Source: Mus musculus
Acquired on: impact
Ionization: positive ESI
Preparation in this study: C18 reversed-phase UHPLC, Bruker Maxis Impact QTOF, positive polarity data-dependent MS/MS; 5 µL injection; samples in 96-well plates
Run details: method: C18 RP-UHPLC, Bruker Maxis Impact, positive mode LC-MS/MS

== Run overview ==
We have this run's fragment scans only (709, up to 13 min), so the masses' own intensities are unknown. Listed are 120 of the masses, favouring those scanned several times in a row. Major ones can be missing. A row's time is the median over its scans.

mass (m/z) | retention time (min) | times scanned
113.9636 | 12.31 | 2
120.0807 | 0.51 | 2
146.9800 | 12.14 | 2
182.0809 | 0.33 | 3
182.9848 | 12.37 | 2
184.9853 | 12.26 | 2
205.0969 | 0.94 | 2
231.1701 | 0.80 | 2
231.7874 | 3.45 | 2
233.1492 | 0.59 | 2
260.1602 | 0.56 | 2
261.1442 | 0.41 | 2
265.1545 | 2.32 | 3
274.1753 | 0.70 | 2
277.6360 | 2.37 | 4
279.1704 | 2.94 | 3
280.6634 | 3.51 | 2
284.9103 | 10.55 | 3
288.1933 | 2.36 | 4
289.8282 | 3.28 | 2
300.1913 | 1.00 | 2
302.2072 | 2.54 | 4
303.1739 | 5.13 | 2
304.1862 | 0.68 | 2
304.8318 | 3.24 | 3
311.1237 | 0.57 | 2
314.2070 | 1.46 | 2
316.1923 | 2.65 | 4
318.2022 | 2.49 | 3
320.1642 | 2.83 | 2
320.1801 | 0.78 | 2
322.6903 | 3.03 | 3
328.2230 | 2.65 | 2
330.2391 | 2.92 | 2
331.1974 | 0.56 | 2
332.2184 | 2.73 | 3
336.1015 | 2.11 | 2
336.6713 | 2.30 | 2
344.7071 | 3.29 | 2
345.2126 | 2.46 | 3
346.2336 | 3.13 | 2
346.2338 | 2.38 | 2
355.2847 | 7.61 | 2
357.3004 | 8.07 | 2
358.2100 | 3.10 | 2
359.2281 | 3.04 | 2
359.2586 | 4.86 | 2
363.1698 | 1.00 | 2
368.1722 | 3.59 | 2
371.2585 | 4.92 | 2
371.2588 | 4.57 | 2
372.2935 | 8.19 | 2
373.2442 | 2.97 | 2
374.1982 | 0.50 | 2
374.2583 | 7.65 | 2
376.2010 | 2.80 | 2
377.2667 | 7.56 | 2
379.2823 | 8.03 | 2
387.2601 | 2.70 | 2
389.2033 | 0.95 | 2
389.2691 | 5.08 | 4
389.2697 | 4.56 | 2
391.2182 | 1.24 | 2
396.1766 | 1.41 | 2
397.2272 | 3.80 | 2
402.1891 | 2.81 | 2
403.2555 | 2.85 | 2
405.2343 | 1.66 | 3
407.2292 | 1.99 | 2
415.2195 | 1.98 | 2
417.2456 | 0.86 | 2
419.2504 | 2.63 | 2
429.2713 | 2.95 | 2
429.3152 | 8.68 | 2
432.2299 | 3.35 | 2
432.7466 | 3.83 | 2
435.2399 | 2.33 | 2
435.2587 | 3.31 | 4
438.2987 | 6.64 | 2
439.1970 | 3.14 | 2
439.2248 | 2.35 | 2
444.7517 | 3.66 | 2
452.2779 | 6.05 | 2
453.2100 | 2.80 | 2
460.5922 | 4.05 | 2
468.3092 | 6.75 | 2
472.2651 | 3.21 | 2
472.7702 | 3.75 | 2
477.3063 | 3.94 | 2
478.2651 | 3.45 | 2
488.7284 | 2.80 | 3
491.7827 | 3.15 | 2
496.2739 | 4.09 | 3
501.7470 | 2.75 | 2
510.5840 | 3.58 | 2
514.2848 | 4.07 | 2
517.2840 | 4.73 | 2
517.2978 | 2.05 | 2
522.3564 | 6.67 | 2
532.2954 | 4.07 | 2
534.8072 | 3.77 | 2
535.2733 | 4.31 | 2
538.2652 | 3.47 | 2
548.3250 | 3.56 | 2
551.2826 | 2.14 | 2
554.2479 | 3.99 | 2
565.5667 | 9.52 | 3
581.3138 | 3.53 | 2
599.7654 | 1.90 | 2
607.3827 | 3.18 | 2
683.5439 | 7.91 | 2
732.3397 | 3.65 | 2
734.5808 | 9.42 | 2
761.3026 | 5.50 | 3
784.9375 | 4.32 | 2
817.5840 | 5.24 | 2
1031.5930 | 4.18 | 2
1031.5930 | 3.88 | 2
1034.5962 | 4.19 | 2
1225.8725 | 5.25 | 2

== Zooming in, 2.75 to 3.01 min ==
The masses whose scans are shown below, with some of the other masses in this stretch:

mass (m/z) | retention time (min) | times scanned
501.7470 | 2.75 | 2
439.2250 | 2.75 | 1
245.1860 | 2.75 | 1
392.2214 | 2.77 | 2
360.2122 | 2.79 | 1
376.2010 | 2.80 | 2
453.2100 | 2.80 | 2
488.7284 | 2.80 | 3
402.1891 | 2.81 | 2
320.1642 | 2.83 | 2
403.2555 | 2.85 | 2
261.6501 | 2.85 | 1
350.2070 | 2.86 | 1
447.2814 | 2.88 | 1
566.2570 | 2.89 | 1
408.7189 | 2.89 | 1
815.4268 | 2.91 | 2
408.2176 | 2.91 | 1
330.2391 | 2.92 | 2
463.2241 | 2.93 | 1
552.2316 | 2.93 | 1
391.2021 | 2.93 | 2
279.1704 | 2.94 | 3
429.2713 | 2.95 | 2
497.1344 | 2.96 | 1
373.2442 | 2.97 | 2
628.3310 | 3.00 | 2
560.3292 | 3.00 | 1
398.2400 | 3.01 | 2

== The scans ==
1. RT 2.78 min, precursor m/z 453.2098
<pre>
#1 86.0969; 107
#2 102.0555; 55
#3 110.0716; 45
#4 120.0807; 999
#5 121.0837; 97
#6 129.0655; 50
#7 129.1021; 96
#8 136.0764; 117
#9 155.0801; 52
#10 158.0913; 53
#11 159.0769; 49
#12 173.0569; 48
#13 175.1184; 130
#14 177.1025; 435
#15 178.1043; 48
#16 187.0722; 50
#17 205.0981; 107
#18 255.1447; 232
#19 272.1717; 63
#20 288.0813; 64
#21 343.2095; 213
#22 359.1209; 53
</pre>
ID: Low-mass fragments fit 136.0764 C8H10NO+, 102.0555 C4H8NO2+, 86.0969 C5H12N+. No confident formula. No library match.

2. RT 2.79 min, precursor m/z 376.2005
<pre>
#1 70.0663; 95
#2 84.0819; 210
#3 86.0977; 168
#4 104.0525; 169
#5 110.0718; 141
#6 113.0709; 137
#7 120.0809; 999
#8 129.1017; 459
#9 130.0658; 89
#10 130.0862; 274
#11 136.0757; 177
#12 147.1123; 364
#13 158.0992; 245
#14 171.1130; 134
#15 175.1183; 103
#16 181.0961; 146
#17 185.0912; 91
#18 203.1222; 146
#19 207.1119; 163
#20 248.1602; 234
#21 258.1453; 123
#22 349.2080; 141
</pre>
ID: Low-mass fragments fit 171.1130 C8H15N2O2+, 147.1123 C6H15N2O2+, 136.0757 C8H10NO+, 130.0862 C6H12NO2+, 130.0658 C9H8N+, 113.0709 C5H9N2O+. No confident formula. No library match.

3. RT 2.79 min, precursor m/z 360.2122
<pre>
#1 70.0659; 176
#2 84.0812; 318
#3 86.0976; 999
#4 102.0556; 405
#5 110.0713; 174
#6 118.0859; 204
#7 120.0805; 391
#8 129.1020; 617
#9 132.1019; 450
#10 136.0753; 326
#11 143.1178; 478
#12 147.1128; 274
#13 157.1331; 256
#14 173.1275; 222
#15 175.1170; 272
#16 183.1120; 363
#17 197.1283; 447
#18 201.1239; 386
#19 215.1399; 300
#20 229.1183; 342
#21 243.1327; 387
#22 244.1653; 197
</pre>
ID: Ion formula C16H30N3O6+; adduct and structure open. Estimated probability 0.99.
Peaks:
  244.1653 = C11H22N3O3+
  229.1183 = C10H17N2O4+
  215.1399 = C10H19N2O3+
  201.1239 = C9H17N2O3+
  197.1283 = C10H17N2O2+
  183.1120 = C9H15N2O2+
  173.1275 = C8H17N2O2+
  157.1331 = C8H17N2O+
  147.1128 = C6H15N2O2+
  143.1178 = C7H15N2O+
  136.0753 = C8H10NO+
  132.1019 = C6H14NO2+
  118.0859 = C5H12NO2+
  110.0713 = C5H8N3+
  102.0556 = C4H8NO2+
  84.0812 = C5H10N+
  70.0659 = C4H8N+

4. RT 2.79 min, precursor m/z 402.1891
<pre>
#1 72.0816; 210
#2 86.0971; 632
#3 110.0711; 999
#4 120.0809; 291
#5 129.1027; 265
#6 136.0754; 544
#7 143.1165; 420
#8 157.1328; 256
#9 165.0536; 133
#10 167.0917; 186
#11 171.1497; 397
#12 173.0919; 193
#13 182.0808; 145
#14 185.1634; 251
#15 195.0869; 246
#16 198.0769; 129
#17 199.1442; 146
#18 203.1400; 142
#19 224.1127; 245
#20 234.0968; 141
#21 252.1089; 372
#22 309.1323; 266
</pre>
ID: Ion formula probably C20H29NNaO6+. This ion alone may not settle the call. Estimated probability 0.57.
Peaks:
  309.1323 = C16H21O6+ loss of C4H8NNa
  234.0968 = C9H16NO6+
  224.1127 = C8H18NO6+
  203.1400 = C12H20NaO+
  198.0769 = C9H12NO4+
  195.0869 = C7H15O6+
  182.0808 = C9H12NO3+
  167.0917 = C6H15O5+
  136.0754 = C8H10NO+
  86.0971 = C5H12N+
  72.0816 = C4H10N+

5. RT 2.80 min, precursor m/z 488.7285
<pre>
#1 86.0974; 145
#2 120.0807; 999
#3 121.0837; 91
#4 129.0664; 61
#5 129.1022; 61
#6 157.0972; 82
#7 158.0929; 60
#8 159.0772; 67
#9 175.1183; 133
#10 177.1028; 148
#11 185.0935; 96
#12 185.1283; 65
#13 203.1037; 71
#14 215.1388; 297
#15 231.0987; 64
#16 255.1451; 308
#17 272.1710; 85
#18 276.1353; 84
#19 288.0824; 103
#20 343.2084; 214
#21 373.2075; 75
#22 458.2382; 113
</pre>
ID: Low-mass fragments fit 157.0972 C7H13N2O2+. No confident formula. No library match.

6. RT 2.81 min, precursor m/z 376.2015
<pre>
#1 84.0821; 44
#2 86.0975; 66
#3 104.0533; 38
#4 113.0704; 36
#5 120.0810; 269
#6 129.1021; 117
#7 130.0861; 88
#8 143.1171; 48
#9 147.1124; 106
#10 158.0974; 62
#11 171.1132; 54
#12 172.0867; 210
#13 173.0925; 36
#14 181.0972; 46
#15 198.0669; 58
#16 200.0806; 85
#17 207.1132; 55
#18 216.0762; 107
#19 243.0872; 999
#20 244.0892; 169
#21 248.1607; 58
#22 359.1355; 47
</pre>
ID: Low-mass fragments fit 172.0867 C10H10N3+, 171.1132 C8H15N2O2+, 147.1124 C6H15N2O2+, 130.0861 C6H12NO2+. No confident formula. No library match.

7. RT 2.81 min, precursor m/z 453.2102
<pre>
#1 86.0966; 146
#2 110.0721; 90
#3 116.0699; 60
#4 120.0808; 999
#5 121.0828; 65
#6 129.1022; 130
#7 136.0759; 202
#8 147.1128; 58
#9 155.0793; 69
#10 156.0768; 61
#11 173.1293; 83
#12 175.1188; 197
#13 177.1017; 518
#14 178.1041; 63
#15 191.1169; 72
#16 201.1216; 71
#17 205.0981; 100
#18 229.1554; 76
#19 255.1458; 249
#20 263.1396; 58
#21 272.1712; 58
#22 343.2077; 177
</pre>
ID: Low-mass fragments fit 156.0768 C6H10N3O2+, 147.1128 C6H15N2O2+, 136.0759 C8H10NO+, 116.0699 C5H10NO2+, 86.0966 C5H12N+. Candidate ion formulas, none certain: C19H29N6O7+ 0.11. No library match.

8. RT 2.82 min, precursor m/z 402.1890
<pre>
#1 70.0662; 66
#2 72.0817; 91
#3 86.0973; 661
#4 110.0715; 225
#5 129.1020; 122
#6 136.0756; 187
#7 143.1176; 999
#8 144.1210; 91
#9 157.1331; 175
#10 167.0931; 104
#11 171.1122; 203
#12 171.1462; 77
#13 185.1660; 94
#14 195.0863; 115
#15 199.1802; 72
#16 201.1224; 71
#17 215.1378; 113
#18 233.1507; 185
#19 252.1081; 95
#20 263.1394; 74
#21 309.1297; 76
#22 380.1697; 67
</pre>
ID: Ion formula probably C20H29NNaO6+. This ion alone may not settle the call. Some main peaks are unassigned, so the spectrum may be mixed.

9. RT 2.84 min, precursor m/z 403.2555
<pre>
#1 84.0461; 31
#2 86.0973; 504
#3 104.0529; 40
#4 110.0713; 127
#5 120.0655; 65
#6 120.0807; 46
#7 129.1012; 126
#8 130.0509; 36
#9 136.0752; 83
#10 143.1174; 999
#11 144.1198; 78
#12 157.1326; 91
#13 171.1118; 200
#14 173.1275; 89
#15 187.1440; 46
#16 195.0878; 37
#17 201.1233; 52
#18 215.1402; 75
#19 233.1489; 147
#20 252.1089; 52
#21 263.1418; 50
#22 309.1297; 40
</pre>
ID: Likely formula C18H34N4O6 ([M+H]+, ion C18H35N4O6+). This scan alone may not settle the call. Estimated probability 0.93.
Peaks:
  233.1489 = C10H21N2O4+
  201.1233 = C9H17N2O3+
  187.1440 = C9H19N2O2+
  173.1275 = C8H17N2O2+
  171.1118 = C8H15N2O2+
  157.1326 = C8H17N2O+
  143.1174 = C7H15N2O+
  136.0752 = C8H10NO+
  110.0713 = C5H8N3+
  86.0973 = C5H12N+
Structure candidates for C18H34N4O6 [M+H]+, most likely first:
  CC(C)CC(NC(=O)C(C)N)C(=O)NC(C(=O)NC(C(=O)O)C(C)C)C(C)O (in silico) (0.07)
  CCC(C)C(NC(=O)C(C)N)C(=O)NC(C(=O)NC(C(=O)O)C(C)C)C(C)O (in silico) (0.03)
  not listed (0.90)

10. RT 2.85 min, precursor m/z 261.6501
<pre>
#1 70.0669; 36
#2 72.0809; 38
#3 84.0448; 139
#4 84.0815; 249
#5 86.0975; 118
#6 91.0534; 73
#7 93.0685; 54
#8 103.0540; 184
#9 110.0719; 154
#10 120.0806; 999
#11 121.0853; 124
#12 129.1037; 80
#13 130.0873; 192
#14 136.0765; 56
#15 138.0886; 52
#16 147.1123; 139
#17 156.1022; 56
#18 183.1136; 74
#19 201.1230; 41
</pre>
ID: No confident formula. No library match.

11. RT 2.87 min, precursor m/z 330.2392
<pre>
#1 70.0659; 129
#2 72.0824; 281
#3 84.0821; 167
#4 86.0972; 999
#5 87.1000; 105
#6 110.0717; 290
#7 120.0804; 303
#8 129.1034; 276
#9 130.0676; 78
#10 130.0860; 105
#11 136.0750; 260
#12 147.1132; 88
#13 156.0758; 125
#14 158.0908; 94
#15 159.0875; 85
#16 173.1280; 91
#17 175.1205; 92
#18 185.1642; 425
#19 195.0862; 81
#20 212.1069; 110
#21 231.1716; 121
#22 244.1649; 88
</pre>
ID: Likely formula C16H31N3O4 ([M+H]+, ion C16H32N3O4+). Estimated probability 0.78.
Peaks:
  244.1649 = C11H22N3O3+ loss of C5H10O
  185.1642 = C10H21N2O+
  173.1280 = C8H17N2O2+
  156.0758 = C6H10N3O2+
  147.1132 = C6H15N2O2+
  136.0750 = C8H10NO+
  130.0860 = C6H12NO2+
  110.0717 = C5H8N3+
  86.0972 = C5H12N+
  70.0659 = C4H8N+
Structure candidates for C16H31N3O4 [M+H]+, most likely first:
  Leu-Val-Val, CC(C)CC(N)C(=O)NC(C(=O)NC(C(=O)O)C(C)C)C(C)C (0.21)
  Ile-Val-Val, CCC(C)C(N)C(=O)NC(C(=O)NC(C(=O)O)C(C)C)C(C)C (0.14)
  Val-Ile-Val, CCC(C)C(NC(=O)C(N)C(C)C)C(=O)NC(C(=O)O)C(C)C (0.09)
  Val-Leu-Val, CC(C)CC(NC(=O)C(N)C(C)C)C(=O)NC(C(=O)O)C(C)C (0.04)
  not listed (0.52)

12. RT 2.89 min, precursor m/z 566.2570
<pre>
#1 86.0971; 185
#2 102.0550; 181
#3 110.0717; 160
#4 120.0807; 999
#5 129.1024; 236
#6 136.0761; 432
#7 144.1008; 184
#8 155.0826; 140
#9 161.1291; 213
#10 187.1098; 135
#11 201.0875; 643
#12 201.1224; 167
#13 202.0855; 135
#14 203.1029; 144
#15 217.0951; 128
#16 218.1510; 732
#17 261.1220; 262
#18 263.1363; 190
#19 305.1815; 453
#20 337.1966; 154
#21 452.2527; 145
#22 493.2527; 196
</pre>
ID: Low-mass fragments fit 136.0761 C8H10NO+, 102.0550 C4H8NO2+, 86.0971 C5H12N+. No confident formula. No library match.

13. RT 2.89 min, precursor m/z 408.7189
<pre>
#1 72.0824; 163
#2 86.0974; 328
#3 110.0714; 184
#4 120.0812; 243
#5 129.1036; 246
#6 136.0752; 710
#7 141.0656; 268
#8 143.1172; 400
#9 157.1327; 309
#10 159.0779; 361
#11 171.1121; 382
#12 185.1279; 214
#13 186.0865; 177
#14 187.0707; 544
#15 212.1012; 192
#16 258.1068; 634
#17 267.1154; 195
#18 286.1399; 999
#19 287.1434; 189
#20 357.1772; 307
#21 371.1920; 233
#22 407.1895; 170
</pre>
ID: Low-mass fragments fit 141.0656 C6H9N2O2+, 110.0714 C5H8N3+. No confident formula. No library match.

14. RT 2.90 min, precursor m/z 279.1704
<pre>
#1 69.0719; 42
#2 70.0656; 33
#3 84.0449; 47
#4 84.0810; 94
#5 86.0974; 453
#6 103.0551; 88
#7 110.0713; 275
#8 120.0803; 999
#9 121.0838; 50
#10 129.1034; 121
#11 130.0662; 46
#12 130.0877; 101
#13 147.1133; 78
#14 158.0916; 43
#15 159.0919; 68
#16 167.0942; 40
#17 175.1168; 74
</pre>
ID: Likely formula C15H22N2O3 ([M+H]+, ion C15H23N2O3+). This scan alone may not settle the call. Estimated probability 0.71.
Peaks:
  159.0919 = C10H11N2+
  147.1133 = C6H15N2O2+
  103.0551 = C8H7+
  86.0974 = C5H12N+
  84.0810 = C5H10N+
  84.0449 = C4H6NO+

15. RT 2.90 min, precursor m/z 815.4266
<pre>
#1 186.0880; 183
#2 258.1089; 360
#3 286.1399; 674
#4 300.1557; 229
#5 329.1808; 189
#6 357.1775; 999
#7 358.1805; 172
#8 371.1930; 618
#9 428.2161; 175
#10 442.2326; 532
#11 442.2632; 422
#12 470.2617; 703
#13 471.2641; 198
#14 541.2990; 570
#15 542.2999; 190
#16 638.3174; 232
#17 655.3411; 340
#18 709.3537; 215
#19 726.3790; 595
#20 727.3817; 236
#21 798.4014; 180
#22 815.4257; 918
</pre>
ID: Ion formula probably C34H59N10O13+. Estimated probability 0.69.
Peaks:
  815.4257 = C34H59N10O13+ precursor
  798.4014 = C34H56N9O13+ loss of NH3
  726.3790 = C31H52N9O11+ loss of C3H7NO2
  709.3537 = C31H49N8O11+
  186.0880 = C7H12N3O3+

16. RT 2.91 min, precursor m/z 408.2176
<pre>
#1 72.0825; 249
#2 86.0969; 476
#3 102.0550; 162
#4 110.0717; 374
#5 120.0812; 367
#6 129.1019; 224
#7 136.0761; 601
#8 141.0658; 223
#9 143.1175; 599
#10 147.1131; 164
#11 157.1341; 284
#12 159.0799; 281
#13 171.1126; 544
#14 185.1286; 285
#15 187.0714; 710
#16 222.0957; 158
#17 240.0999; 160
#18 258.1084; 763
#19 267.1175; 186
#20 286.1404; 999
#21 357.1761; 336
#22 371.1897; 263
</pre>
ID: Low-mass fragments fit 157.1341 C8H17N2O+, 147.1131 C6H15N2O2+, 141.0658 C6H9N2O2+, 136.0761 C8H10NO+, 102.0550 C4H8NO2+, 86.0969 C5H12N+. No confident formula. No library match.

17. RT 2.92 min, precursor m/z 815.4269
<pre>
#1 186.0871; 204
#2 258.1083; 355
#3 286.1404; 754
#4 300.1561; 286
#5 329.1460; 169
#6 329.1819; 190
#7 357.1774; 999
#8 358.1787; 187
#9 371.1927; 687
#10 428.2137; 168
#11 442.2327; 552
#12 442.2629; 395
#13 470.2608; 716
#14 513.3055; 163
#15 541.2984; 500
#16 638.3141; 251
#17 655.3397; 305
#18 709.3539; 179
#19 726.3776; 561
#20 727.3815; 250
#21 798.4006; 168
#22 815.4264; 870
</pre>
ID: Ion formula probably C34H59N10O13+. Estimated probability 0.69.
Peaks:
  815.4264 = C34H59N10O13+ precursor
  798.4006 = C34H56N9O13+ loss of NH3
  726.3776 = C31H52N9O11+ loss of C3H7NO2
  709.3539 = C31H49N8O11+
  638.3141 = C28H44N7O10+
  258.1083 = C10H16N3O5+
  186.0871 = C7H12N3O3+

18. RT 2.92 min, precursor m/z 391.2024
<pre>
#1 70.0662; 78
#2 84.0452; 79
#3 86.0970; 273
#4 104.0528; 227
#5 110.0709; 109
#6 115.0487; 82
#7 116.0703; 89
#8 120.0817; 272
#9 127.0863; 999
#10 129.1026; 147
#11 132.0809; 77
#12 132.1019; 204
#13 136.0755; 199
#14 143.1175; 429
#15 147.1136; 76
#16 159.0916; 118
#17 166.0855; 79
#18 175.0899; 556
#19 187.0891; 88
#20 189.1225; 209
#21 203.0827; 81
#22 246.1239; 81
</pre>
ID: Low-mass fragments fit 159.0916 C10H11N2+, 136.0755 C8H10NO+, 132.1019 C6H14NO2+, 132.0809 C9H10N+, 127.0863 C6H11N2O+, 116.0703 C5H10NO2+, 110.0709 C5H8N3+, 86.0970 C5H12N+. No confident formula. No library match.

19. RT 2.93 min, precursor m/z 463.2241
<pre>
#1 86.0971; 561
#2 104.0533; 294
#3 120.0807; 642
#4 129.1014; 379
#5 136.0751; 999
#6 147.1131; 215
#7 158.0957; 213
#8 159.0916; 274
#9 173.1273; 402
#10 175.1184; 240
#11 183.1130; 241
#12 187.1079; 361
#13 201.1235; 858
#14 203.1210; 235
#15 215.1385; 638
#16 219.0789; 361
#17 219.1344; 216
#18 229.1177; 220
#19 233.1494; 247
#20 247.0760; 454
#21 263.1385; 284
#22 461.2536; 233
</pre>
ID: Low-mass fragments fit 159.0916 C10H11N2+, 147.1131 C6H15N2O2+, 86.0971 C5H12N+. No confident formula. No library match.

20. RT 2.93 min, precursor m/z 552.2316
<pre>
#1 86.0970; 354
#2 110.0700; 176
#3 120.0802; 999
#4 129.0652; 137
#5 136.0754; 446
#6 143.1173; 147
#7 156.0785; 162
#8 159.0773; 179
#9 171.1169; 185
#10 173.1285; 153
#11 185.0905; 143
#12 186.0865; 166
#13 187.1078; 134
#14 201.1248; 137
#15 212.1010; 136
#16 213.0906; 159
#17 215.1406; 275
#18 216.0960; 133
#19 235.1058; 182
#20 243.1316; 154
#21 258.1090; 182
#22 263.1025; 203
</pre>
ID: Low-mass fragments fit 173.1285 C8H17N2O2+, 171.1169 C13H15+, 129.0652 C5H9N2O2+, 86.0970 C5H12N+. No confident formula. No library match.

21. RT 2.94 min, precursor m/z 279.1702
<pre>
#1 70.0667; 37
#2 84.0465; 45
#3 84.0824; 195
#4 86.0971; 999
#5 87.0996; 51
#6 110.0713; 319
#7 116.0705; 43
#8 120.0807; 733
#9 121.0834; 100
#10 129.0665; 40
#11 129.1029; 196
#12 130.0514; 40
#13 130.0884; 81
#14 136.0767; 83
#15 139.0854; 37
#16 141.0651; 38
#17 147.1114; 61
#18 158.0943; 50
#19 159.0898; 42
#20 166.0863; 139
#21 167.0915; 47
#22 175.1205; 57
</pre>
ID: [M+H]+ of C15H22N2O3; a weak lead is H-Leu-Phe-OH, CC(C)CC(N)C(=O)NC(Cc1ccccc1)C(=O)O or something close to it. Estimated probability 0.66. Class: Carboxylic acids and derivatives.
Peaks:
  166.0863 = C9H12NO2+
  116.0705 = C5H10NO2+
  86.0971 = C5H12N+
Structure candidates for C15H22N2O3 [M+H]+, most likely first:
  H-Leu-Phe-OH, CC(C)CC(N)C(=O)NC(Cc1ccccc1)C(=O)O (0.30)
  Phenylalanylisoleucine, CCC(C)C(NC(=O)C(N)Cc1ccccc1)C(=O)O (0.11)
  H-Ile-Phe, CCC(C)C(N)C(=O)NC(Cc1ccccc1)C(=O)O (0.08)
  H-Phe-Leu-OH, CC(C)CC(NC(=O)C(N)Cc1ccccc1)C(=O)O (0.03)
  not listed (0.48)

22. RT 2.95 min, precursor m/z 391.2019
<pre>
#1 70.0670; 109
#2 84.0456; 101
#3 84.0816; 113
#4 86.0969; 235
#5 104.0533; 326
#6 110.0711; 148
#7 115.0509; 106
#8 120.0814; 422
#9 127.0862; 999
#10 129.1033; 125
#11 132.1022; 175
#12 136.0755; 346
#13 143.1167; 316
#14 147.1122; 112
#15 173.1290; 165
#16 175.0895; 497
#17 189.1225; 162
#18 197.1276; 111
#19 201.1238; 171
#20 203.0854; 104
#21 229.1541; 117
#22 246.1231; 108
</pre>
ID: Low-mass fragments fit 147.1122 C6H15N2O2+, 136.0755 C8H10NO+, 132.1022 C6H14NO2+, 110.0711 C5H8N3+, 86.0969 C5H12N+. Candidate ion formulas, none certain: C16H31N4O5S+ 0.10. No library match.

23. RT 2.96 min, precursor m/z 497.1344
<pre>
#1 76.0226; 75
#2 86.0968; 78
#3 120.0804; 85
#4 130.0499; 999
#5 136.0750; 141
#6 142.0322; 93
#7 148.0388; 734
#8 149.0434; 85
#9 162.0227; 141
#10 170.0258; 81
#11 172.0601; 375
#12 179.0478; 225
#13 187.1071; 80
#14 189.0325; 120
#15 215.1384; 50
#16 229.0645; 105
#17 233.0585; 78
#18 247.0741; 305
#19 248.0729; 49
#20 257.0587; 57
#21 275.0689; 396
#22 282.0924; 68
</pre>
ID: Likely formula C20H24N4O9S ([M+H]+, ion C20H25N4O9S+). Estimated probability 0.79.
Peaks:
  282.0924 = C8H16N3O8+
  275.0689 = C10H15N2O5S+
  247.0741 = C9H15N2O4S+
  233.0585 = C8H13N2O4S+
  215.1384 = C10H19N2O3+
  187.1071 = C8H15N2O3+
  172.0601 = C7H10NO4+
  162.0227 = C5H8NO3S+
  148.0388 = C8H6NO2+
  142.0322 = C6H8NOS+
  136.0750 = C8H10NO+
  130.0499 = C5H8NO3+
  86.0968 = C5H12N+
Structure candidates for C20H24N4O9S [M+H]+, most likely first:
  CC(=O)NC(CCC(=O)NC(CSC(=O)c1ccccc1NC=O)C(=O)NCC(=O)O)C(=O)O (in silico) (0.10)
  not listed (0.90)

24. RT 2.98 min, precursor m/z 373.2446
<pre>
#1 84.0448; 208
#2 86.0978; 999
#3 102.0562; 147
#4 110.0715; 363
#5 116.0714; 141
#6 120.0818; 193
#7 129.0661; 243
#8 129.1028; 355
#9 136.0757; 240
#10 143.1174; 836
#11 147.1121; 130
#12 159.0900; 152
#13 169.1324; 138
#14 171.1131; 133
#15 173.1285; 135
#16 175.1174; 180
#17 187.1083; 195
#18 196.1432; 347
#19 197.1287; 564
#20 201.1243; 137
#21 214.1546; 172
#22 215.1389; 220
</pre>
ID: Likely formula C17H32N4O5 ([M+H]+, ion C17H33N4O5+). Estimated probability 0.95.
Peaks:
  215.1389 = C10H19N2O3+
  214.1546 = C10H20N3O2+
  201.1243 = C9H17N2O3+
  197.1287 = C10H17N2O2+
  187.1083 = C8H15N2O3+
  173.1285 = C8H17N2O2+
  171.1131 = C8H15N2O2+
  147.1121 = C6H15N2O2+
  143.1174 = C7H15N2O+
  136.0757 = C8H10NO+
  129.0661 = C5H9N2O2+
  116.0714 = C5H10NO2+
  110.0715 = C5H8N3+
  84.0448 = C4H6NO+

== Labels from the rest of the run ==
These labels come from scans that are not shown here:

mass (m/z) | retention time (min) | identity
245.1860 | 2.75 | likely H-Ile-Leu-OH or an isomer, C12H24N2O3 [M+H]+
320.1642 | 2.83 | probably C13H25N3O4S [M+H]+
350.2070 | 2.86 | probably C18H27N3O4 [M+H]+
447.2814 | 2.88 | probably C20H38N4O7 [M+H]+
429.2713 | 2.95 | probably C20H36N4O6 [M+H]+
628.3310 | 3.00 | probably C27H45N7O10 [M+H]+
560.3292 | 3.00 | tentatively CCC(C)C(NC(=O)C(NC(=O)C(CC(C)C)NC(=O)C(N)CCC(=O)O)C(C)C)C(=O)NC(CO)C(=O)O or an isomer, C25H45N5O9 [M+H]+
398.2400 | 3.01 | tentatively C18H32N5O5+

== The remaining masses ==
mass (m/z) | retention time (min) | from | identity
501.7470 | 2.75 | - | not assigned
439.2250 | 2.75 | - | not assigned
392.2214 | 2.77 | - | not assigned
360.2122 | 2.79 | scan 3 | C16H30N3O6+
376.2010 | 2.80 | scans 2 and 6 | not assigned
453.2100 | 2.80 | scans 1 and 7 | not assigned
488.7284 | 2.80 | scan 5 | not assigned
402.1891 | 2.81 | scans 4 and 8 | tentatively C20H29NNaO6+
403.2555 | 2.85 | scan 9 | probably C18H34N4O6 [M+H]+
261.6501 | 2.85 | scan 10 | not assigned
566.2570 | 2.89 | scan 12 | not assigned
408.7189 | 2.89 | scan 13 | not assigned
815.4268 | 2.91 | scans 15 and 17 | tentatively C34H59N10O13+
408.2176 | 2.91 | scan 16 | not assigned
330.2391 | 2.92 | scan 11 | probably C16H31N3O4 [M+H]+
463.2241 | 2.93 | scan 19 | not assigned
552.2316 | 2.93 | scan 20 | not assigned
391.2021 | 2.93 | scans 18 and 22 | not assigned
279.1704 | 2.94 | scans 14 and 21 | tentatively H-Leu-Phe-OH or an isomer, C15H22N2O3 [M+H]+
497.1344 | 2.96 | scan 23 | probably C20H24N4O9S [M+H]+
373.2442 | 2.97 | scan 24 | probably C17H32N4O5 [M+H]+